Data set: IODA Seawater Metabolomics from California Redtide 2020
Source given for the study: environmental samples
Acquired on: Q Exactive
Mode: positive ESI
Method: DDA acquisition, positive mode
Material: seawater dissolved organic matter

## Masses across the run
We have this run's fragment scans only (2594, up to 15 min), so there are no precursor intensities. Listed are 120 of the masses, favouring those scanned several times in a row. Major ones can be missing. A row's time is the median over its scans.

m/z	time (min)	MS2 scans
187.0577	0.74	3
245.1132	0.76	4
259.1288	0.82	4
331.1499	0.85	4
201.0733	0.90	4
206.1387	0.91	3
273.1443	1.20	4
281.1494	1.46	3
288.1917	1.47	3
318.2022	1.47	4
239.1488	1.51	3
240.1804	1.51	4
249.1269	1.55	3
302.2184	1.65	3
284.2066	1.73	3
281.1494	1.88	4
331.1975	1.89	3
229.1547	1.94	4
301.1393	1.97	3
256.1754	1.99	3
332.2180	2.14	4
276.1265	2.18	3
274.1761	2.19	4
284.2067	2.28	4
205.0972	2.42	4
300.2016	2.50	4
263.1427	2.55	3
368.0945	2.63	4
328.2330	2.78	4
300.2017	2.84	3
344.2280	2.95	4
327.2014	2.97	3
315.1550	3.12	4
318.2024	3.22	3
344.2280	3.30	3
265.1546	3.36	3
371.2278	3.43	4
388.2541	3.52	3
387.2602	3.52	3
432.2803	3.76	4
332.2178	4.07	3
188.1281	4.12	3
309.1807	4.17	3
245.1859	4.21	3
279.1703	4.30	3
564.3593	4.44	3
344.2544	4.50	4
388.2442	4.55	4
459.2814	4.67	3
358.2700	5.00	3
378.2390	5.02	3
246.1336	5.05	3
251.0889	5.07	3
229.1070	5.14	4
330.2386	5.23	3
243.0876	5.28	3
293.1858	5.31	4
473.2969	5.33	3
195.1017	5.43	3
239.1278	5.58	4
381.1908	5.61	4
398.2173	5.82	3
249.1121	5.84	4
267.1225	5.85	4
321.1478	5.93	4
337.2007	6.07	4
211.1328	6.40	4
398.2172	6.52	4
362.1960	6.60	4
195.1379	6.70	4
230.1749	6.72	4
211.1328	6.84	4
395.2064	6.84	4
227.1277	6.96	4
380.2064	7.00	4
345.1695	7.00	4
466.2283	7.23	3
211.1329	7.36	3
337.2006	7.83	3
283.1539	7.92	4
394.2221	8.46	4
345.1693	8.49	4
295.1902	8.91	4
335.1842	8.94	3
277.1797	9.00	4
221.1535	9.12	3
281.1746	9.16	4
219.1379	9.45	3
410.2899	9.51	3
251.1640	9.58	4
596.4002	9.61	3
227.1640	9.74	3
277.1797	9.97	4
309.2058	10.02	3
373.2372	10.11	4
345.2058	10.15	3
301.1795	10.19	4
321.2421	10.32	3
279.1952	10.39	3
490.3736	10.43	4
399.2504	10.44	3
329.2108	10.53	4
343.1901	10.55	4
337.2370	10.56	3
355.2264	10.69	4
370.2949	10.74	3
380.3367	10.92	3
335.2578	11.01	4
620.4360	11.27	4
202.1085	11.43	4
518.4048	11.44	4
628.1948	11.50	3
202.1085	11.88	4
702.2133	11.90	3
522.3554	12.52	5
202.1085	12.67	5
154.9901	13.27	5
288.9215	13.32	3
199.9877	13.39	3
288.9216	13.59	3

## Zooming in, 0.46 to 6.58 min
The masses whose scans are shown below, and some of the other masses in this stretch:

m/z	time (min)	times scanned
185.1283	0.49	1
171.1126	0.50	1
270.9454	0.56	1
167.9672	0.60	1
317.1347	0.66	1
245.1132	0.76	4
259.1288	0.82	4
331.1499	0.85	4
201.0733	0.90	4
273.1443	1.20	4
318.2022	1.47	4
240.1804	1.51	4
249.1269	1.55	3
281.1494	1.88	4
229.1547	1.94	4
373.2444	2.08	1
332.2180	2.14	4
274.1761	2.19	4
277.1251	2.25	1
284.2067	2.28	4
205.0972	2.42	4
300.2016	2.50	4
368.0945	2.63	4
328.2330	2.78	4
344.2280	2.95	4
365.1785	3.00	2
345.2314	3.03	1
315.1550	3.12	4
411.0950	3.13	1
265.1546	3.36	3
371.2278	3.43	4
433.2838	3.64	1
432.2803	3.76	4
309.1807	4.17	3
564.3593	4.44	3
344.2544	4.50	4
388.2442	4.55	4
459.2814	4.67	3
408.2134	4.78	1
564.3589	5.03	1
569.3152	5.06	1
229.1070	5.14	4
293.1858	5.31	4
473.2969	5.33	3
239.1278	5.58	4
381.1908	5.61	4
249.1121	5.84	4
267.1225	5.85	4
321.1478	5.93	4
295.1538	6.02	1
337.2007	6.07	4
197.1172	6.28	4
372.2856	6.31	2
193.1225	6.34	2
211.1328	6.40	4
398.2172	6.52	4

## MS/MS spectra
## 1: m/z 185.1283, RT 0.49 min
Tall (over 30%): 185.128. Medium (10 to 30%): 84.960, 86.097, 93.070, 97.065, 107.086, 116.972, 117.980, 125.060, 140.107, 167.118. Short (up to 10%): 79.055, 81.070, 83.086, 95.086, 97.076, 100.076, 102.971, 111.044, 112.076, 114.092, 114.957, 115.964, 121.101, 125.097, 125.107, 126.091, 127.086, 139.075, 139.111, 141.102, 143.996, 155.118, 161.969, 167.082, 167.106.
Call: Tentative composition C9H17N2O2+. (p = 0.78).
Peaks: m/z 79.055 C6H7+ | m/z 81.070 C6H9+ | m/z 83.086 C6H11+ | m/z 86.097 C5H12N+ loss of C4H5NO2 | m/z 93.070 C7H9+ loss of C2H8N2O2 | m/z 95.086 C7H11+ loss of C2H6N2O2 | m/z 97.065 C6H9O+ loss of C3H8N2O | m/z 97.076 C5H9N2+ loss of C4H8O2 | m/z 100.076 C5H10NO+ loss of C4H7NO | m/z 107.086 C8H11+ loss of CH6N2O2 | m/z 111.044 C6H7O2+ loss of C3H10N2 | m/z 112.076 C6H10NO+ loss of C3H7NO | m/z 114.092 C6H12NO+ loss of C3H5NO | m/z 125.060 C7H9O2+ loss of C2H8N2 | m/z 125.097 C8H13O+ loss of CH4N2O | m/z 125.107 C7H13N2+ loss of C2H4O2 | m/z 126.091 C7H12NO+ loss of C2H5NO | m/z 127.086 C6H11N2O+ loss of C3H6O | m/z 139.075 C8H11O2+ loss of CH6N2 | m/z 140.107 C8H14NO+ loss of CH3NO | m/z 141.102 C7H13N2O+ loss of C2H4O | m/z 155.118 C8H15N2O+ loss of CH2O | m/z 167.118 C9H15N2O+ loss of H2O | m/z 185.128 C9H17N2O2+ (precursor)

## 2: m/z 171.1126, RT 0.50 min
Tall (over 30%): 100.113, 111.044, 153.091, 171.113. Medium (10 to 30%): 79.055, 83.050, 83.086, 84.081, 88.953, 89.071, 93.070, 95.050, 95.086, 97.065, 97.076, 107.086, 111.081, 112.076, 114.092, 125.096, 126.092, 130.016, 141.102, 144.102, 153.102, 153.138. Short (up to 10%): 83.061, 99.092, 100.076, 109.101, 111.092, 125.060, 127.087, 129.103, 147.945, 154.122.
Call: Likely formula C8H14N2O2 ([M+H]+, ion C8H15N2O2+). (p = 0.84).
Peaks: m/z 79.055 C6H7+ loss of C2H8N2O2 | m/z 83.050 C5H7O+ loss of C3H8N2O | m/z 83.061 C4H7N2+ loss of C4H8O2 | m/z 83.086 C6H11+ loss of C2H4N2O2 | m/z 84.081 C5H10N+ loss of C3H5NO2 | m/z 89.071 C3H9N2O+ loss of C5H6O | m/z 93.070 C7H9+ loss of CH6N2O2 | m/z 95.050 C6H7O+ loss of C2H8N2O | m/z 95.086 C7H11+ loss of CH4N2O2 | m/z 97.065 C6H9O+ loss of C2H6N2O | m/z 97.076 C5H9N2+ loss of C3H6O2 | m/z 99.092 C5H11N2+ loss of C3H4O2 | m/z 100.076 C5H10NO+ loss of C3H5NO | m/z 100.113 C6H14N+ loss of C2HNO2 | m/z 111.044 C6H7O2+ loss of C2H8N2 | m/z 111.081 C7H11O+ loss of CH4N2O | m/z 111.092 C6H11N2+ loss of C2H4O2 | m/z 112.076 C6H10NO+ loss of C2H5NO | m/z 114.092 C6H12NO+ loss of C2H3NO | m/z 125.060 C7H9O2+ loss of CH6N2 | m/z 126.092 C7H12NO+ loss of CH3NO | m/z 127.087 C6H11N2O+ loss of C2H4O | m/z 129.103 C6H13N2O+ loss of C2H2O | m/z 141.102 C7H13N2O+ loss of CH2O | m/z 144.102 C7H14NO2+ loss of HCN | m/z 153.102 C8H13N2O+ loss of H2O | m/z 171.113 C8H15N2O2+ (precursor)

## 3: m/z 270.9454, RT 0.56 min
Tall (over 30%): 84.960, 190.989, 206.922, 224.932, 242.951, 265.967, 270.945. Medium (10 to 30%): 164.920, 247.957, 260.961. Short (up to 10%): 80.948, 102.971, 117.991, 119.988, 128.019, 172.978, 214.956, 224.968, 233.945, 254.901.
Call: Likely inorganic or metal-containing ion. (p = 0.80)

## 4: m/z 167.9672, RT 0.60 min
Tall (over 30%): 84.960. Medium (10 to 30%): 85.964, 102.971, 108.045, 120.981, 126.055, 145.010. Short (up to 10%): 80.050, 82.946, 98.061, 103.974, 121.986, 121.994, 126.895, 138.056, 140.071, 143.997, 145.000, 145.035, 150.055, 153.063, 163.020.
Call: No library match. Formula: undetermined.

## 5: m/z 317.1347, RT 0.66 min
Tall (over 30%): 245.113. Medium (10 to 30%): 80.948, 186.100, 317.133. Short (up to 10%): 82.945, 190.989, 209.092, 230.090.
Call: Likely formula C13H20N2O7 ([M+H]+, ion C13H21N2O7+). This scan alone may not settle the call. (p = 0.86).
Peaks: m/z 245.113 C10H17N2O5+ loss of C3H4O2 | m/z 317.133 C13H21N2O7+ (precursor)

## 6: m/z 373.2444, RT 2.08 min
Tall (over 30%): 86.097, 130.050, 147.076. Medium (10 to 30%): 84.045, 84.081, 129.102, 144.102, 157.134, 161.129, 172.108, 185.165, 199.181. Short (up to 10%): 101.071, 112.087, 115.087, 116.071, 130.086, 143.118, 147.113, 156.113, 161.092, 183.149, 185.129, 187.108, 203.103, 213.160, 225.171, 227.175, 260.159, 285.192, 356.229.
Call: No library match. Formula: undetermined. Small ions: 172.108 C7H14N3O2+, 161.129 C7H17N2O2+, 157.134 C8H17N2O+, 147.076 C5H11N2O3+, 144.102 C7H14NO2+, 130.086 C6H12NO2+, 130.050 C5H8NO3+, 129.102 C6H13N2O+, 112.087 C5H10N3+, 86.097 C5H12N+, 84.081 C5H10N+, 84.045 C4H6NO+.

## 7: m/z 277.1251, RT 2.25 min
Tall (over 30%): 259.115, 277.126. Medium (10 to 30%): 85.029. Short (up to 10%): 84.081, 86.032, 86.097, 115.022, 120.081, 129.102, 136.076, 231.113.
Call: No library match. Formula candidates: C16H21O2S+ 0.52. Top candidate: [M+H]+ of C16H20O2S. If C16H21O2S+: assigned product ions: 259.115 C16H19OS+, 115.022 C5H7OS+, 85.029 C4H5O2+. Losses from the precursor: H2O to 259.115.

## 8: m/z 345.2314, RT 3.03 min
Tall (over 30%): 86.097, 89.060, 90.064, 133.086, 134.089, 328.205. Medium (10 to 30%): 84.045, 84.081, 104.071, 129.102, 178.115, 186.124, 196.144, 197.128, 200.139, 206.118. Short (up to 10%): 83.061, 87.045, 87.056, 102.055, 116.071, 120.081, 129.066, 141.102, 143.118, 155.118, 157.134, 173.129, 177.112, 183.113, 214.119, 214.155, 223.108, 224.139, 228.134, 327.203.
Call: Composition C14H34NO8+; not identified further. (p = 0.97) Likely class: Organooxygen compounds. The selected precursor is its M+1 isotope peak.

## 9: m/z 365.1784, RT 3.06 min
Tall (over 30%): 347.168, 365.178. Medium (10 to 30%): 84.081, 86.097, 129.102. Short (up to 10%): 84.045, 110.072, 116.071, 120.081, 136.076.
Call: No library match. Formula: undetermined. Losses from the precursor: H2O to 347.168. Small ions: 129.102 C6H13N2O+, 120.081 C8H10N+, 86.097 C5H12N+, 84.081 C5H10N+, 84.045 C4H6NO+.

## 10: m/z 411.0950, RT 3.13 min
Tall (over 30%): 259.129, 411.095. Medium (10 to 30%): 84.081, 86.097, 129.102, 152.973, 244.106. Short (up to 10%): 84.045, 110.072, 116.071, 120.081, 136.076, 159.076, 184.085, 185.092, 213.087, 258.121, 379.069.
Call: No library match. Formula candidates: C17H20N2O8P+ 0.73. Top candidate: [M+H]+ of C17H19N2O8P. If C17H20N2O8P+: peaks explained: 379.069 C16H16N2O7P+, 185.092 C8H13N2O3+, 159.076 C6H11N2O3+, 136.076 C8H10NO+, 129.102 C6H13N2O+, 120.081 C8H10N+, 86.097 C5H12N+, 84.081 C5H10N+, 84.045 C4H6NO+.

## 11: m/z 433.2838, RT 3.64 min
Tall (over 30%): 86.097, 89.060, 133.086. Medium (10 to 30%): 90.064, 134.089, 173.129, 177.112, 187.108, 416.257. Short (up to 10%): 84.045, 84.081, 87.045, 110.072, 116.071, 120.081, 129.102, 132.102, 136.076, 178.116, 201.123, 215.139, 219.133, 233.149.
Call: Tentative composition C18H42NO10+. The selected precursor is its M+1 isotope peak. (p = 0.88)

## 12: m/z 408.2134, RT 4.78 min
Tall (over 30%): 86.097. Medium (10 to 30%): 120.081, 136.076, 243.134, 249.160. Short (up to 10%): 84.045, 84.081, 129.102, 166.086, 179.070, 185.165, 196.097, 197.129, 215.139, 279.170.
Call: Likely formula C20H29N3O6 ([M+H]+, ion C20H30N3O6+). (p = 0.98).
Possible structures for C20H29N3O6 [M+H]+ (probability): Glu-Leu-Phe, CC(C)CC(NC(=O)C(N)CCC(=O)O)C(=O)NC(Cc1ccccc1)C(=O)O 0.08 | Glu-Ile-Phe, CCC(C)C(NC(=O)C(N)CCC(=O)O)C(=O)NC(Cc1ccccc1)C(=O)O 0.03 | none of these 0.89
Peaks: m/z 84.045 C4H6NO+ | m/z 84.081 C5H10N+ | m/z 86.097 C5H12N+ | m/z 120.081 C8H10N+ | m/z 136.076 C8H10NO+ | m/z 166.086 C9H12NO2+ | m/z 185.165 C10H21N2O+ | m/z 196.097 C10H14NO3+ | m/z 215.139 C10H19N2O3+ | m/z 243.134 C11H19N2O4+ | m/z 249.160 C14H21N2O2+ | m/z 279.170 C15H23N2O3+

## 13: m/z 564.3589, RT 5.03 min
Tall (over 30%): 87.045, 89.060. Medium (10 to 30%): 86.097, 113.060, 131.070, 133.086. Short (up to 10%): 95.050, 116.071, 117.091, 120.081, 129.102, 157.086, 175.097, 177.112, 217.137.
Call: [M+NH4]+ of C24H50O13, probably dodecaethylene glycol, OCCOCCOCCOCCOCCOCCOCCOCCOCCOCCOCCOCCO. (p = 0.85). Likely class: Organooxygen compounds.
Possible structures for C24H50O13 [M+NH4]+ (probability): dodecaethylene glycol, OCCOCCOCCOCCOCCOCCOCCOCCOCCOCCOCCOCCO 0.85 | none of these 0.15
Peaks: m/z 87.045 C4H7O2+ | m/z 89.060 C4H9O2+ (*CCOCCO) | m/z 95.050 C6H7O+ | m/z 113.060 C6H9O2+ | m/z 131.070 C6H11O3+ | m/z 157.086 C8H13O3+ | m/z 177.112 C8H17O4+ (*CCOCCOCCOCCO)

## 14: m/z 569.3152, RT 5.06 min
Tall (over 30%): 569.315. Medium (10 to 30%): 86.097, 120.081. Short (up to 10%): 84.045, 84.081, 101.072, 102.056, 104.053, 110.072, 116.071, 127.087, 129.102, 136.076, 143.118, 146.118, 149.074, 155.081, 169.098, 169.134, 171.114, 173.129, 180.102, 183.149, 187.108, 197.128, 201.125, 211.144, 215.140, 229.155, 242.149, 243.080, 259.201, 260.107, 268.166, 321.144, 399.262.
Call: Appears at about the same time as scan 13, and together they fit one molecule, C24H50O13, as [M+NH4]+ there and [M+Na]+ here. Without that clue: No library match. Formula candidates: C31H45N4O4S+ 0.15. Small ions: 173.129 C8H17N2O2+, 169.134 C9H17N2O+, 169.098 C8H13N2O2+, 155.081 C7H11N2O2+, 146.118 C7H16NO2+, 143.118 C7H15N2O+, 136.076 C8H10NO+, 129.102 C6H13N2O+, 127.087 C6H11N2O+, 120.081 C8H10N+, 116.071 C5H10NO2+, 110.072 C5H8N3+, 102.056 C4H8NO2+, 101.072 C4H9N2O+, 86.097 C5H12N+, 84.081 C5H10N+, 84.045 C4H6NO+.

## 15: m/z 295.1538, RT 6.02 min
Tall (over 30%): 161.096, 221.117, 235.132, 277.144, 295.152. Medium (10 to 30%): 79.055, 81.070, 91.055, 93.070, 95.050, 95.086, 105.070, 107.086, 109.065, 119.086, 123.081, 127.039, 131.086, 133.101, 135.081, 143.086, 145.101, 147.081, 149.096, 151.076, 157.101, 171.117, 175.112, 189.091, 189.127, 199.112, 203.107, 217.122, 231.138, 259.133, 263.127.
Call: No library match. Formula: undetermined. Losses from the precursor: H2O to 277.144, 2 H2O to 259.133, CH2O2 + H2O to 231.138, C6H10O4 to 149.096. Small ions: 171.117 C13H15+, 157.101 C12H13+, 151.076 C9H11O2+, 149.096 C10H13O+, 143.086 C11H11+, 127.039 C6H7O3+, 119.086 C9H11+, 109.065 C7H9O+, 107.086 C8H11+, 105.070 C8H9+, 95.086 C7H11+, 95.050 C6H7O+, 93.070 C7H9+, 91.055 C7H7+, 81.070 C6H9+, 79.055 C6H7+.

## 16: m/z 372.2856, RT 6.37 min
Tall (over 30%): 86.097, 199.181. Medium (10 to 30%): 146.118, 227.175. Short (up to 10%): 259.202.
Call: Likely formula C19H37N3O4 ([M+H]+, ion C19H38N3O4+). (p = 0.98).
Peaks: m/z 86.097 C5H12N+ | m/z 146.118 C7H16NO2+ | m/z 199.181 C11H23N2O+ | m/z 227.175 C12H23N2O2+ | m/z 259.202 C13H27N2O3+

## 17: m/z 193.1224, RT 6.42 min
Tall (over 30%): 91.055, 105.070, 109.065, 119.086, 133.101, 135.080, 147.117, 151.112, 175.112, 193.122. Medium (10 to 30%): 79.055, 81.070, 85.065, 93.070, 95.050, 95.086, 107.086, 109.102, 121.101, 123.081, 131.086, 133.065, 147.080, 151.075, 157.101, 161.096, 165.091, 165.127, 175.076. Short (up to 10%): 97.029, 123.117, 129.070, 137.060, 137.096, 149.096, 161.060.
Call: Composition C12H17O2+; not identified further. (p = 1.00).
Peaks: m/z 79.055 C6H7+ | m/z 81.070 C6H9+ | m/z 85.065 C5H9O+ | m/z 91.055 C7H7+ | m/z 93.070 C7H9+ | m/z 95.050 C6H7O+ loss of C6H10O | m/z 95.086 C7H11+ loss of C5H6O2 | m/z 97.029 C5H5O2+ loss of C7H12 | m/z 105.070 C8H9+ loss of C4H8O2 | m/z 107.086 C8H11+ loss of C4H6O2 | m/z 109.065 C7H9O+ loss of C5H8O | m/z 109.102 C8H13+ loss of C4H4O2 | m/z 119.086 C9H11+ loss of C3H6O2 | m/z 123.117 C9H15+ loss of C3H2O2 | m/z 129.070 C10H9+ | m/z 133.065 C9H9O+ loss of C3H8O | m/z 137.060 C8H9O2+ loss of C4H8 | m/z 137.096 C9H13O+ loss of C3H4O | m/z 147.080 C10H11O+ loss of C2H6O | m/z 147.117 C11H15+ loss of CH2O2 | m/z 149.096 C10H13O+ loss of C2H4O | m/z 151.075 C9H11O2+ loss of C3H6 | m/z 151.112 C10H15O+ loss of C2H2O | m/z 157.101 C12H13+ loss of 2 H2O | m/z 161.096 C11H13O+ loss of CH4O | m/z 165.091 C10H13O2+ loss of C2H4 | m/z 165.127 C11H17O+ loss of CO | m/z 175.112 C12H15O+ loss of H2O | m/z 193.122 C12H17O2+ (precursor)

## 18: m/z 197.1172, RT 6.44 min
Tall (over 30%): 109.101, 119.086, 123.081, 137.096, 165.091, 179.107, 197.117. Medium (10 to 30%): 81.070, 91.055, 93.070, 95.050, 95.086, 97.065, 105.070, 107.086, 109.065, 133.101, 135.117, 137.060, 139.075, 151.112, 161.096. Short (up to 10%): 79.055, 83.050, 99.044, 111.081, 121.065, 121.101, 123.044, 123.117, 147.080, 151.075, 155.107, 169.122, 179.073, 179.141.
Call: Level 3: related to the [M+H]+ ion of Methyl jasmonate, CCC=CCC1C(=O)CCC1CC(=O)OC, with -C2H4 (-28.0313 Da). So [M+H]+ of C11H16O3. The scaffold is a hypothesis.
Peaks: m/z 79.055 C6H7+ | m/z 81.070 C6H9+ | m/z 83.050 C5H7O+ | m/z 91.055 C7H7+ | m/z 93.070 C7H9+ | m/z 95.050 C6H7O+ | m/z 95.086 C7H11+ | m/z 97.065 C6H9O+ | m/z 105.070 C8H9+ loss of C3H8O3 | m/z 107.086 C8H11+ loss of C3H6O3 | m/z 109.065 C7H9O+ loss of C4H8O2 | m/z 109.101 C8H13+ loss of C3H4O3 | m/z 111.081 C7H11O+ loss of C4H6O2 | m/z 119.086 C9H11+ loss of C2H6O3 | m/z 121.065 C8H9O+ loss of C3H8O2 | m/z 123.044 C7H7O2+ loss of C4H10O | m/z 123.117 C9H15+ loss of C2H2O3 | m/z 137.060 C8H9O2+ loss of C3H8O | m/z 137.096 C9H13O+ loss of C2H4O2 | m/z 147.080 C10H11O+ | m/z 151.075 C9H11O2+ loss of C2H6O | m/z 151.112 C10H15O+ loss of CH2O2 | m/z 161.096 C11H13O+ loss of 2 H2O | m/z 165.091 C10H13O2+ loss of CH4O | m/z 179.107 C11H15O2+ loss of H2O | m/z 197.117 C11H17O3+ (precursor)

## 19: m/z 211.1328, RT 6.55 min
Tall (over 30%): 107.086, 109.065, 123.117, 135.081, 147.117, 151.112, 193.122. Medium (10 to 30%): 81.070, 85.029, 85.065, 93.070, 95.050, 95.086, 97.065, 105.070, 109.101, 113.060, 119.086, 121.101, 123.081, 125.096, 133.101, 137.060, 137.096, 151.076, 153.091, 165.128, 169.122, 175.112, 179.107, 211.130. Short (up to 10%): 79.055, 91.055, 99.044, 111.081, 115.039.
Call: Likely formula C12H18O3 ([M+H]+, ion C12H19O3+). (p = 0.78).
Peaks: m/z 79.055 C6H7+ | m/z 81.070 C6H9+ | m/z 85.029 C4H5O2+ | m/z 85.065 C5H9O+ | m/z 91.055 C7H7+ | m/z 93.070 C7H9+ | m/z 95.050 C6H7O+ | m/z 95.086 C7H11+ | m/z 97.065 C6H9O+ | m/z 99.044 C5H7O2+ | m/z 105.070 C8H9+ | m/z 107.086 C8H11+ | m/z 109.065 C7H9O+ | m/z 109.101 C8H13+ | m/z 111.081 C7H11O+ | m/z 113.060 C6H9O2+ loss of C6H10O | m/z 115.039 C5H7O3+ loss of C7H12 | m/z 119.086 C9H11+ loss of C3H8O3 | m/z 123.117 C9H15+ loss of C3H4O3 | m/z 125.096 C8H13O+ loss of C4H6O2 | m/z 137.060 C8H9O2+ loss of C4H10O | m/z 137.096 C9H13O+ loss of C3H6O2 | m/z 147.117 C11H15+ loss of CH2O2 + H2O | m/z 151.076 C9H11O2+ loss of C3H8O | m/z 151.112 C10H15O+ loss of C2H4O2 | m/z 153.091 C9H13O2+ loss of C3H6O | m/z 165.128 C11H17O+ loss of CH2O2 | m/z 169.122 C10H17O2+ loss of C2H2O | m/z 175.112 C12H15O+ loss of 2 H2O | m/z 179.107 C11H15O2+ loss of CH4O | m/z 193.122 C12H17O2+ loss of H2O

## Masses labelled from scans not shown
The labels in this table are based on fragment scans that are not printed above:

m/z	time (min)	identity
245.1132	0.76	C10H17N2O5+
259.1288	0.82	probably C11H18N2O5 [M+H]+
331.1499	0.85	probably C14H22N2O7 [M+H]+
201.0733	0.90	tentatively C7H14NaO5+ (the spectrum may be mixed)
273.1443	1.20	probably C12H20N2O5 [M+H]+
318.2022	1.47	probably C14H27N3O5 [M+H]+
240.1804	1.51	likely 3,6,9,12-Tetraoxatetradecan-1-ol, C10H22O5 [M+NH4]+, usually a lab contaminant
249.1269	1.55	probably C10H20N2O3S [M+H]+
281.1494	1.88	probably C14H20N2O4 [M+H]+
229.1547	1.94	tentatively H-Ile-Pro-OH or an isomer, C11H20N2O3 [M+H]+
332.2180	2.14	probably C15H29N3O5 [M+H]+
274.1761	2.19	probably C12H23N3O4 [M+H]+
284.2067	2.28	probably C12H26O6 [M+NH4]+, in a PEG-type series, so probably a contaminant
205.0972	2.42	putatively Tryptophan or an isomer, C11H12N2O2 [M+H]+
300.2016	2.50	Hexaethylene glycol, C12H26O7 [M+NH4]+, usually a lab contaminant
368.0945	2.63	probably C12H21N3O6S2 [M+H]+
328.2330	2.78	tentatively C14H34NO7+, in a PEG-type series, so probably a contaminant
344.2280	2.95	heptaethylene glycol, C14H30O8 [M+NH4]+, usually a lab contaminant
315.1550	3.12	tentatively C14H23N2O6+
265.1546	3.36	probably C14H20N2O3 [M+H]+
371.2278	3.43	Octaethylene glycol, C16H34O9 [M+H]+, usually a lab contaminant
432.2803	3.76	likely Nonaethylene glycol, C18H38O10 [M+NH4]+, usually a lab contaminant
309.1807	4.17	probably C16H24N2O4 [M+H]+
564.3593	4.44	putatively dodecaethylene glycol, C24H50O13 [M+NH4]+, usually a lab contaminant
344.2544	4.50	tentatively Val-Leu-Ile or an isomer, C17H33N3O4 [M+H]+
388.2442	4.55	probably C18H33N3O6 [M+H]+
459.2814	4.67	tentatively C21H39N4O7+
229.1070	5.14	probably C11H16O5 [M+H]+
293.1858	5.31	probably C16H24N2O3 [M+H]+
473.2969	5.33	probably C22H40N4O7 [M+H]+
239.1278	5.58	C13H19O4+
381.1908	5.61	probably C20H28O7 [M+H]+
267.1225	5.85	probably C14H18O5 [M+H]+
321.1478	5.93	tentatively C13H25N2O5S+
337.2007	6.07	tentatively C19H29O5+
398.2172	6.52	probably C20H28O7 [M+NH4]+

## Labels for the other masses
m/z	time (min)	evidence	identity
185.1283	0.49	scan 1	tentatively C9H17N2O2+
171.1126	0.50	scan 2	probably C8H14N2O2 [M+H]+
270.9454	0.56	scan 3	probably an inorganic or metal-containing ion
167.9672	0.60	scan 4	unlabelled
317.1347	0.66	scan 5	probably C13H20N2O7 [M+H]+
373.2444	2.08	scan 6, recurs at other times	unlabelled (perhaps background, or a peak's tail)
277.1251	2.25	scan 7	unlabelled
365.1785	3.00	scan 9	unlabelled
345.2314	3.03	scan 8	perhaps an isotope peak of C14H34NO8+
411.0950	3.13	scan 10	unlabelled
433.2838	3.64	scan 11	perhaps an isotope peak of C18H42NO10+
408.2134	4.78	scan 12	probably C20H29N3O6 [M+H]+
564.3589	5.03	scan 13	likely dodecaethylene glycol, C24H50O13 [M+NH4]+, usually a lab contaminant
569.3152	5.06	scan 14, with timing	probably [M+Na]+ of the molecule that gives 564.3589 (likely dodecaethylene glycol), usually a lab contaminant
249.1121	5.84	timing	probably [M+H-H2O]+ of the molecule that gives 267.1225 (C14H18O5)
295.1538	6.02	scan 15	unlabelled
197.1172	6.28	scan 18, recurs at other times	probably C11H16O3 [M+H]+ (perhaps background, or a peak's tail)
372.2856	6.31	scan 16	probably C19H37N3O4 [M+H]+
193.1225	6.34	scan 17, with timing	probably [M+H-H2O]+ of the molecule that gives 211.1328 (C12H18O3)
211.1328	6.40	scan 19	probably C12H18O3 [M+H]+

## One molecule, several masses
- At 5.03 min, 2 masses probably come from one molecule, likely dodecaethylene glycol (C24H50O13), usually a lab contaminant: 564.3589 [M+NH4]+ and 569.3152 [M+Na]+.
- At 5.85 min, 2 masses probably come from one molecule, C14H18O5: 267.1225 [M+H]+ and 249.1121 [M+H-H2O]+.
- At 6.40 min, 2 masses probably come from one molecule, C12H18O3: 211.1328 [M+H]+ and 193.1225 [M+H-H2O]+.